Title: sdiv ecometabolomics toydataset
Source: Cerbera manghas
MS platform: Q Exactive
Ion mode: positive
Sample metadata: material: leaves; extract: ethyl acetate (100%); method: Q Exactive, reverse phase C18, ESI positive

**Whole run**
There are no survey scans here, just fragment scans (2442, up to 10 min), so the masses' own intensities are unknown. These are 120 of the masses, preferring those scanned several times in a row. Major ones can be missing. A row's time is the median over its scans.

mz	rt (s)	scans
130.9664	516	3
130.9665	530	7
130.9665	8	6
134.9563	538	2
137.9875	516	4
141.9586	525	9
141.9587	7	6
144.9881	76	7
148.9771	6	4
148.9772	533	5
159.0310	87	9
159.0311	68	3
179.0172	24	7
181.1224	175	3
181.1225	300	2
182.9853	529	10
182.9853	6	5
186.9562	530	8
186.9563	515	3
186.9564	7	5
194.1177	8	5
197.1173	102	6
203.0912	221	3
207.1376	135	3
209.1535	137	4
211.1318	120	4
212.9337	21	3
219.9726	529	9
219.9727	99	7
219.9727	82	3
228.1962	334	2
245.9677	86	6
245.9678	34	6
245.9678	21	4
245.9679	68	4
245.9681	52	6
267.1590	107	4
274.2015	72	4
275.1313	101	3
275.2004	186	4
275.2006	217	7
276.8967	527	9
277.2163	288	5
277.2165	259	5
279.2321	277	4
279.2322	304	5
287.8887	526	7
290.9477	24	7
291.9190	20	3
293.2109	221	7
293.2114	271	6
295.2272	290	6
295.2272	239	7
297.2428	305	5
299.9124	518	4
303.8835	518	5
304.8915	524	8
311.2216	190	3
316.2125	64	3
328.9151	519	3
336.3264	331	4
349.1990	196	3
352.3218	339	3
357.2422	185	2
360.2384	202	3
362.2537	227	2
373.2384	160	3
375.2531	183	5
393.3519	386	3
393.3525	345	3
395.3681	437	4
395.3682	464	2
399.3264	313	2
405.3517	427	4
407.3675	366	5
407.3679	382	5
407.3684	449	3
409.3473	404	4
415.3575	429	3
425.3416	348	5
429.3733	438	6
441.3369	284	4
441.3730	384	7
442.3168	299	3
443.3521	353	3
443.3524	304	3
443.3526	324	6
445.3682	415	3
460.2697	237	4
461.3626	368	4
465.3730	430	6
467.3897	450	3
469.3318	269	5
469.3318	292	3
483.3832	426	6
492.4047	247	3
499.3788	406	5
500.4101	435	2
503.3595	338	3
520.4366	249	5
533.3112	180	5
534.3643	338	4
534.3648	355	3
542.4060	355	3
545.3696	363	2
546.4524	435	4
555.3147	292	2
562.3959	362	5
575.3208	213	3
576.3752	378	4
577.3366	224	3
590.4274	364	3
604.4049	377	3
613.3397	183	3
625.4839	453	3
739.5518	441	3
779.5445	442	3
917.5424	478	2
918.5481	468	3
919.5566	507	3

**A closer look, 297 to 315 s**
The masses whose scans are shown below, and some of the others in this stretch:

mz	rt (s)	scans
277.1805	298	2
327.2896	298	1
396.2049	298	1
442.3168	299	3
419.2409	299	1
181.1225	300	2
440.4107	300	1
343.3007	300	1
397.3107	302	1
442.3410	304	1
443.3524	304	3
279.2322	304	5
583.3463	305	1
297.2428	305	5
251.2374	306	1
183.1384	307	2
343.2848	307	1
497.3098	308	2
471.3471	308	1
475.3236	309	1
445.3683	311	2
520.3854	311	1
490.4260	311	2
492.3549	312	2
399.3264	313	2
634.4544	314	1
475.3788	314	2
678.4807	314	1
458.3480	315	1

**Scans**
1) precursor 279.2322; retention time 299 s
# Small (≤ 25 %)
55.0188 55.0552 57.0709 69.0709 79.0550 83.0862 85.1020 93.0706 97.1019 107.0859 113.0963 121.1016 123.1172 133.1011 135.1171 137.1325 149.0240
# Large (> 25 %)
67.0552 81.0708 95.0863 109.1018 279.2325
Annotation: Assigned ions: 95.0863 C7H11+, 81.0708 C6H9+, 67.0552 C5H7+. The ion is C18H31O2+. Likely class: Fatty Acyls.

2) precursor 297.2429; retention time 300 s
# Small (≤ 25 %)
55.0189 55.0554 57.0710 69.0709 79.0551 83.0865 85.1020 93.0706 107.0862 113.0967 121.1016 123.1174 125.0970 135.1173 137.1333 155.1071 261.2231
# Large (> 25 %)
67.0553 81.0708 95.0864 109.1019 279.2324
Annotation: Fragments: 279.2324 C18H31O2+, 123.1174 C9H15+, 109.1019 C8H13+, 95.0864 C7H11+, 81.0708 C6H9+, 67.0553 C5H7+. The ion is C18H33O3+.

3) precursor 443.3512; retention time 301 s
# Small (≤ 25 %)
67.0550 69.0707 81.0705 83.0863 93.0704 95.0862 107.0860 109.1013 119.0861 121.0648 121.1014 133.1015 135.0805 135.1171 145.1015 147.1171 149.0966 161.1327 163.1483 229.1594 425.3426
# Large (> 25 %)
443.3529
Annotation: Fragments: 121.0648 C8H9O+, 109.1013 C8H13+, 95.0862 C7H11+. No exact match. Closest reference: 11-oxo-alpha-amyrin, CC1CCC2(C)CCC3(C)C(=CC(=O)C4C5(C)CCC(O)C(C)(C)C5CCC43C)C2C1C ([M+H]+ 441.3727), shifted by +1.9793 (+O -CH2). That gives C29H46O3 ([M+H]+). Treat the relationship as a lead only.

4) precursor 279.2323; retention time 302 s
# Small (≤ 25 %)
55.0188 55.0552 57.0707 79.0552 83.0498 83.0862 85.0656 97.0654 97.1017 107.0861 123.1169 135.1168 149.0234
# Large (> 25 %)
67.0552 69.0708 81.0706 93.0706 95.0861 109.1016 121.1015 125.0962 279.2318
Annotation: Peaks explained: 95.0861 C7H11+, 81.0706 C6H9+, 67.0552 C5H7+. The ion is C18H31O2+.

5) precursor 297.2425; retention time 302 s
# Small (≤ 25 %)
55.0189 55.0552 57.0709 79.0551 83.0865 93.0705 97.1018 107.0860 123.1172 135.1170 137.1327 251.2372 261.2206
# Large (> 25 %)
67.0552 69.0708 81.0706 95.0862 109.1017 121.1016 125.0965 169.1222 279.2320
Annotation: Fragments: 279.2320 C18H31O2+, 95.0862 C7H11+, 81.0706 C6H9+. The ion is C18H33O3+.

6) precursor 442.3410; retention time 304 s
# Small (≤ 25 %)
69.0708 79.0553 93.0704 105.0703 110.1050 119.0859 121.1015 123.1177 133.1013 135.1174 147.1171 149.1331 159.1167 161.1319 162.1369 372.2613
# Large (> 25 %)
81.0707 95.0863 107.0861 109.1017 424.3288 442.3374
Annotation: Ion formula probably C29H45O3+. What was isolated is the M+1 isotope of that ion.

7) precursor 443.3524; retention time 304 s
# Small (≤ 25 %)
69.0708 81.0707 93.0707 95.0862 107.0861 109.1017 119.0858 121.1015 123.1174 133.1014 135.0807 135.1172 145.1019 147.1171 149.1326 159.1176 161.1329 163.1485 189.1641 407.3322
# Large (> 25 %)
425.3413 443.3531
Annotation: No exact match. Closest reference: Protopanaxatriol, CC(C)=CCCC(C)(O)C1CCC2(C)C1C(O)CC1C3(C)CCC(O)C(C)(C)C3C(O)CC12C ([M+H-2H2O]+ 441.3727), shifted by +1.9793 (+O -CH2). Ion formula C29H47O3+. The scaffold is a hypothesis.

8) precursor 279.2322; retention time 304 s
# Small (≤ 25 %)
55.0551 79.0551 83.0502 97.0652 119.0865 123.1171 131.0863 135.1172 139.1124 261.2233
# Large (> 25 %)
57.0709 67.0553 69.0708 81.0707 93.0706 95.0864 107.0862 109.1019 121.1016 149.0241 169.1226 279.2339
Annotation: Peaks explained: 109.1019 C8H13+, 95.0864 C7H11+, 81.0707 C6H9+, 67.0553 C5H7+. The ion is C18H31O2+. Likely class: Fatty Acyls.

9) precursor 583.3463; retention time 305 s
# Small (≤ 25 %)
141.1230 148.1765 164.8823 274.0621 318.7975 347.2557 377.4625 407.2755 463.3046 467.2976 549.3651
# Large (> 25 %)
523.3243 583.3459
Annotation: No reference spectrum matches. Candidate ion formulas, none certain: C29H52NaO10+, score 0.11. Mass differences fit C2H4O2 to 523.3243.

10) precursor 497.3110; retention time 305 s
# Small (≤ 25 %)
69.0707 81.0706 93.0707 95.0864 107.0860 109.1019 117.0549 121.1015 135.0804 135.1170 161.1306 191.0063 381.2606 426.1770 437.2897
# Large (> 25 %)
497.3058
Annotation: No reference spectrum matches. No formula scored well. Mass differences fit C2H4O2 to 437.2897. By mass alone: 109.1019 C8H13+, 107.0860 C8H11+, 95.0864 C7H11+, 93.0707 C7H9+, 81.0706 C6H9+.

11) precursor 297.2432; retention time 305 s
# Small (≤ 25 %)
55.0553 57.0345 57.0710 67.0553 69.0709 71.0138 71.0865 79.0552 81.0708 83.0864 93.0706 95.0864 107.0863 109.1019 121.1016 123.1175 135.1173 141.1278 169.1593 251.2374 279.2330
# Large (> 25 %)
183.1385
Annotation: Assigned product ions: 251.2374 C17H31O+, 183.1385 C11H19O2+, 169.1593 C11H21O+, 95.0864 C7H11+, 81.0708 C6H9+, 71.0865 C5H11+. The ion is C18H33O3+.

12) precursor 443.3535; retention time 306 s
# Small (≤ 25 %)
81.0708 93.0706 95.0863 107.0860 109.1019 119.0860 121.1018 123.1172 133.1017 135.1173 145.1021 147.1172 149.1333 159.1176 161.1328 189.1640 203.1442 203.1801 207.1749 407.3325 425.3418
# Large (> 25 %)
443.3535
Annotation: Assigned ions: 109.1019 C8H13+, 107.0860 C8H11+, 95.0863 C7H11+. Level 3: related to the [M+H-2H2O]+ ion of Protopanaxatriol, CC(C)=CCCC(C)(O)C1CCC2(C)C1C(O)CC1C3(C)CCC(O)C(C)(C)C3C(O)CC12C, with +O -CH2 (+1.9793 Da). That gives C29H47O3+. Treat the relationship as a lead only.

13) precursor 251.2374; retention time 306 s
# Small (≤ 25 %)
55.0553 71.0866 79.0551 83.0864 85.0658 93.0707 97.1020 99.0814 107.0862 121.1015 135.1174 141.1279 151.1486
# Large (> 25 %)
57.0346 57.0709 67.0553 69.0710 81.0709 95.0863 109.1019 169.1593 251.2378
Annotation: Assigned ions: 169.1593 C11H21O+, 109.1019 C8H13+, 95.0863 C7H11+, 81.0709 C6H9+, 67.0553 C5H7+, 57.0709 C4H9+. The ion is C17H31O+. Likely class: Organooxygen compounds.

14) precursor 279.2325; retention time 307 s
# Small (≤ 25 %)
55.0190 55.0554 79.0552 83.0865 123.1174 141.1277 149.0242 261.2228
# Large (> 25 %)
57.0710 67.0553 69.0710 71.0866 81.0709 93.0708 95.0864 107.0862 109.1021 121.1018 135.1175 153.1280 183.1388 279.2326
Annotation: The ion is C18H31O2+. Likely class: Fatty Acyls.

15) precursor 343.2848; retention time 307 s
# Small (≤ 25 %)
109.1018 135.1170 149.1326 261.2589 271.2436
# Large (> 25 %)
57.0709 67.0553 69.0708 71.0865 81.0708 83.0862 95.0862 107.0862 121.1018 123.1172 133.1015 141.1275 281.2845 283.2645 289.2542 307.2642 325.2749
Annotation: Fragments: 307.2642 C20H35O2+, 71.0865 C5H11+. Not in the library, but it fragments like 8-hydroxy-8-(3-octyloxiran-2-yl)octanoic acid (CCCCCCCCC1OC1C(O)CCCCCCC(=O)O) offset by +28.0313 = +C2H4. So [M+H]+ of C20H38O4. The link is tentative.

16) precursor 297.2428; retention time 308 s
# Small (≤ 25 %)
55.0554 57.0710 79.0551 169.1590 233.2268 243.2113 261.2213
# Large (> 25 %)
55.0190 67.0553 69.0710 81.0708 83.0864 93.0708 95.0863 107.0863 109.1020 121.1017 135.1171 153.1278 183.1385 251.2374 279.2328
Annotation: Assigned product ions: 279.2328 C18H31O2+, 183.1385 C11H19O2+, 153.1278 C10H17O+, 69.0710 C5H9+. The ion is C18H33O3+.

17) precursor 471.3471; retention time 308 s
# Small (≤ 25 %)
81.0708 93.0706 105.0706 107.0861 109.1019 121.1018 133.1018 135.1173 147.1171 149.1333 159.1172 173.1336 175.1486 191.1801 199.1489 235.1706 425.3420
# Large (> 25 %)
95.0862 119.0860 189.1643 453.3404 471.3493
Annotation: Assigned product ions: 189.1643 C14H21+, 119.0860 C9H11+, 95.0862 C7H11+. Formula C30H46O4, ion [M+H]+. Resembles enoxolone (CC1(C(=O)O)CCC2(C)CCC3(C)C(=CC(=O)C4C5(C)CCC(O)C(C)(C)C5CCC43C)C2C1) but not peak for peak; possibly an isomer. Alternative with the same formula: CC1(C(=O)O)CCC2(C)CCC3(C)C(=C2C1)CC(=O)C1C2(C)CCC(O)C(C)(C)C2CCC13C. Compound class: Lipids and lipid-like molecules / Prenol lipids.

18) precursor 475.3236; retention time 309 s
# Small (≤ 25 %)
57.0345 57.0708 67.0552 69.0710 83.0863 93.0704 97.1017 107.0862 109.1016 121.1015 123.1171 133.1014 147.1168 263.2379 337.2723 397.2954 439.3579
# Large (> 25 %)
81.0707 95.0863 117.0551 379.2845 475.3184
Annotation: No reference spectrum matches. Candidate ion formulas, none certain: C25H47O8+, score 0.09. By mass alone: 117.0551 C5H9O3+, 109.1016 C8H13+, 95.0863 C7H11+, 81.0707 C6H9+, 67.0552 C5H7+.

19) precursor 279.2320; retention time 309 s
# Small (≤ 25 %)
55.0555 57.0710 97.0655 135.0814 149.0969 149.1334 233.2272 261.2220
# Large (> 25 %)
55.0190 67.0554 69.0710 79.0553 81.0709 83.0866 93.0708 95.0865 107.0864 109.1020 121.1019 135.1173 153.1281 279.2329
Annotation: Peaks explained: 153.1281 C10H17O+, 69.0710 C5H9+. The ion is C18H31O2+.

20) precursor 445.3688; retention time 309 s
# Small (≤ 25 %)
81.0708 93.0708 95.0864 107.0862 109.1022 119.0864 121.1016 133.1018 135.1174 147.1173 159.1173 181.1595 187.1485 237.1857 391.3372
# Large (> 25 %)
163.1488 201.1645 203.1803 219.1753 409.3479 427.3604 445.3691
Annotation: Assigned ions: 427.3604 C29H47O2+, 409.3479 C29H45O+, 219.1753 C15H23O+, 203.1803 C15H23+, 201.1645 C15H21+, 163.1488 C12H19+. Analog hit: Panaxadiol | CC1(C)CCCC(C)(C2CCC3(C)C2C(O)CC2C4(C)CCC(O)C(C)(C)C4CCC23C)O1 | [M+H-H2O]+ | delta +1.9793 | +O -CH2. Ion formula C29H49O3+. Treat the relationship as a lead only.

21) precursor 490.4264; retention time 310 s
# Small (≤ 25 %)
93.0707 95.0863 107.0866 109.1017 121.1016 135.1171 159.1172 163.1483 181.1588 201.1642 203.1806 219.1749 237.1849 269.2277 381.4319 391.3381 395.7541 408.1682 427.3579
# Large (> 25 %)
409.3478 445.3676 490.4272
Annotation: Assigned ions: 445.3676 C29H49O3+, 409.3478 C29H45O+. The ion is C31H56NO3+.

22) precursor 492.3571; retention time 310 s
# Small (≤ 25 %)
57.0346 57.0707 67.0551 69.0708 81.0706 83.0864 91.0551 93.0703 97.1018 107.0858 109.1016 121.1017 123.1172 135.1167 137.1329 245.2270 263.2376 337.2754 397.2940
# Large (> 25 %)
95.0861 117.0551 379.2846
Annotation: Peaks explained: 379.2846 C23H39O4+, 117.0551 C5H9O3+, 95.0861 C7H11+, 81.0706 C6H9+. C25H50NO8+; most likely C25H46O8 as [M+NH4]+. No structure assigned.

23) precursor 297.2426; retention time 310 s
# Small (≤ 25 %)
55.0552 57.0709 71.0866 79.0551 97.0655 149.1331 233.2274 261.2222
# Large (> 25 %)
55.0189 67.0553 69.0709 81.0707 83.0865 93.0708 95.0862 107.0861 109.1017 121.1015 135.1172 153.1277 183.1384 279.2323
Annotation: The ion is C18H33O3+.

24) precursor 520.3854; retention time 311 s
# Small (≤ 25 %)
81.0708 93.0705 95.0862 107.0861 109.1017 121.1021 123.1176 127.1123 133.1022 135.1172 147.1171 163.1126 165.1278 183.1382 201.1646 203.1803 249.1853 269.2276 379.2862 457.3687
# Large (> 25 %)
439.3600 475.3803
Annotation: Ion formula probably C27H54NO8+. Another ion of the same compound would help confirm this.

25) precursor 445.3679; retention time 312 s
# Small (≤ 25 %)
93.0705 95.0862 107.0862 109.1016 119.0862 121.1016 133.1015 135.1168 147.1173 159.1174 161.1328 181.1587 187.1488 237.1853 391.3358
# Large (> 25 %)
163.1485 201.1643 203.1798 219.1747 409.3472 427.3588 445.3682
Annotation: Assigned product ions: 409.3472 C29H45O+, 219.1747 C15H23O+, 203.1798 C15H23+. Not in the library, but it fragments like 22-hydroxy-7-hopanone (CC(C)(O)C1CCC2(C)C1CCC1(C)C2CCC2C3(C)CCCC(C)(C)C3CC(=O)C21C) offset by +1.9793 = +O -CH2. So [M+H]+ of C29H48O3. The formula is firmer than the structure.

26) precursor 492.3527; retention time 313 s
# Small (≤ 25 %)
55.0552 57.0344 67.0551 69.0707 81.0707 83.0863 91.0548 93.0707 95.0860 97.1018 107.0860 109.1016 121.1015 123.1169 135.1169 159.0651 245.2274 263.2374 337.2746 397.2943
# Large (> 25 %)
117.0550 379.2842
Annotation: Peaks explained: 397.2943 C23H41O5+, 379.2842 C23H39O4+, 263.2374 C18H31O+, 117.0550 C5H9O3+, 95.0860 C7H11+, 81.0707 C6H9+. C25H50NO8+; most likely C25H46O8 as [M+NH4]+. No structure assigned. Likely class: Fatty Acyls.

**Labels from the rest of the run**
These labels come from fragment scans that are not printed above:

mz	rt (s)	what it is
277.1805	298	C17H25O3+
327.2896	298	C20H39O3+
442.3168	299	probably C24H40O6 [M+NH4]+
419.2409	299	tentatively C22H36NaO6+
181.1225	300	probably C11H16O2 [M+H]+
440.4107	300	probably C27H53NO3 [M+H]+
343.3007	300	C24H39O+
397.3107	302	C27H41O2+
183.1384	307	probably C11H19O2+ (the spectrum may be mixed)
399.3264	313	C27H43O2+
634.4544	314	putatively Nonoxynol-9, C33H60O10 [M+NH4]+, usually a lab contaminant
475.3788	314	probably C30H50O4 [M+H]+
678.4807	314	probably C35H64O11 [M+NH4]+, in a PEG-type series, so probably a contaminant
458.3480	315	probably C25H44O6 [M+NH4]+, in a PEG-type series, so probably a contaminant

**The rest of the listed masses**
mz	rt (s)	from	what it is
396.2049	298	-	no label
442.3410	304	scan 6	perhaps an isotope peak of C29H45O3+
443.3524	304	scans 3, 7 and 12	probably C29H46O3 [M+H]+
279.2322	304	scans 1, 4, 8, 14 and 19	C18H31O2+
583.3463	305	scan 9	no label
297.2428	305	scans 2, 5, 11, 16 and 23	C18H33O3+
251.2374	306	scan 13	C17H31O+
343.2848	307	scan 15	probably C20H38O4 [M+H]+
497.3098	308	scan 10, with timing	probably [M+Na]+ of the molecule that gives 492.3549 (C25H46O8)
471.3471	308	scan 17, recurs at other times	tentatively enoxolone or an isomer, C30H46O4 [M+H]+ (perhaps background, or a peak's tail)
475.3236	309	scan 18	no label
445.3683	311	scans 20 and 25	probably C29H48O3 [M+H]+
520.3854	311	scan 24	tentatively C27H54NO8+
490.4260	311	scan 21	C31H56NO3+
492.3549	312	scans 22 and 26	probably C25H46O8 [M+NH4]+

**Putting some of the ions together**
- At 312 s, 2 masses probably come from one molecule, C25H46O8: 492.3549 [M+NH4]+ and 497.3098 [M+Na]+.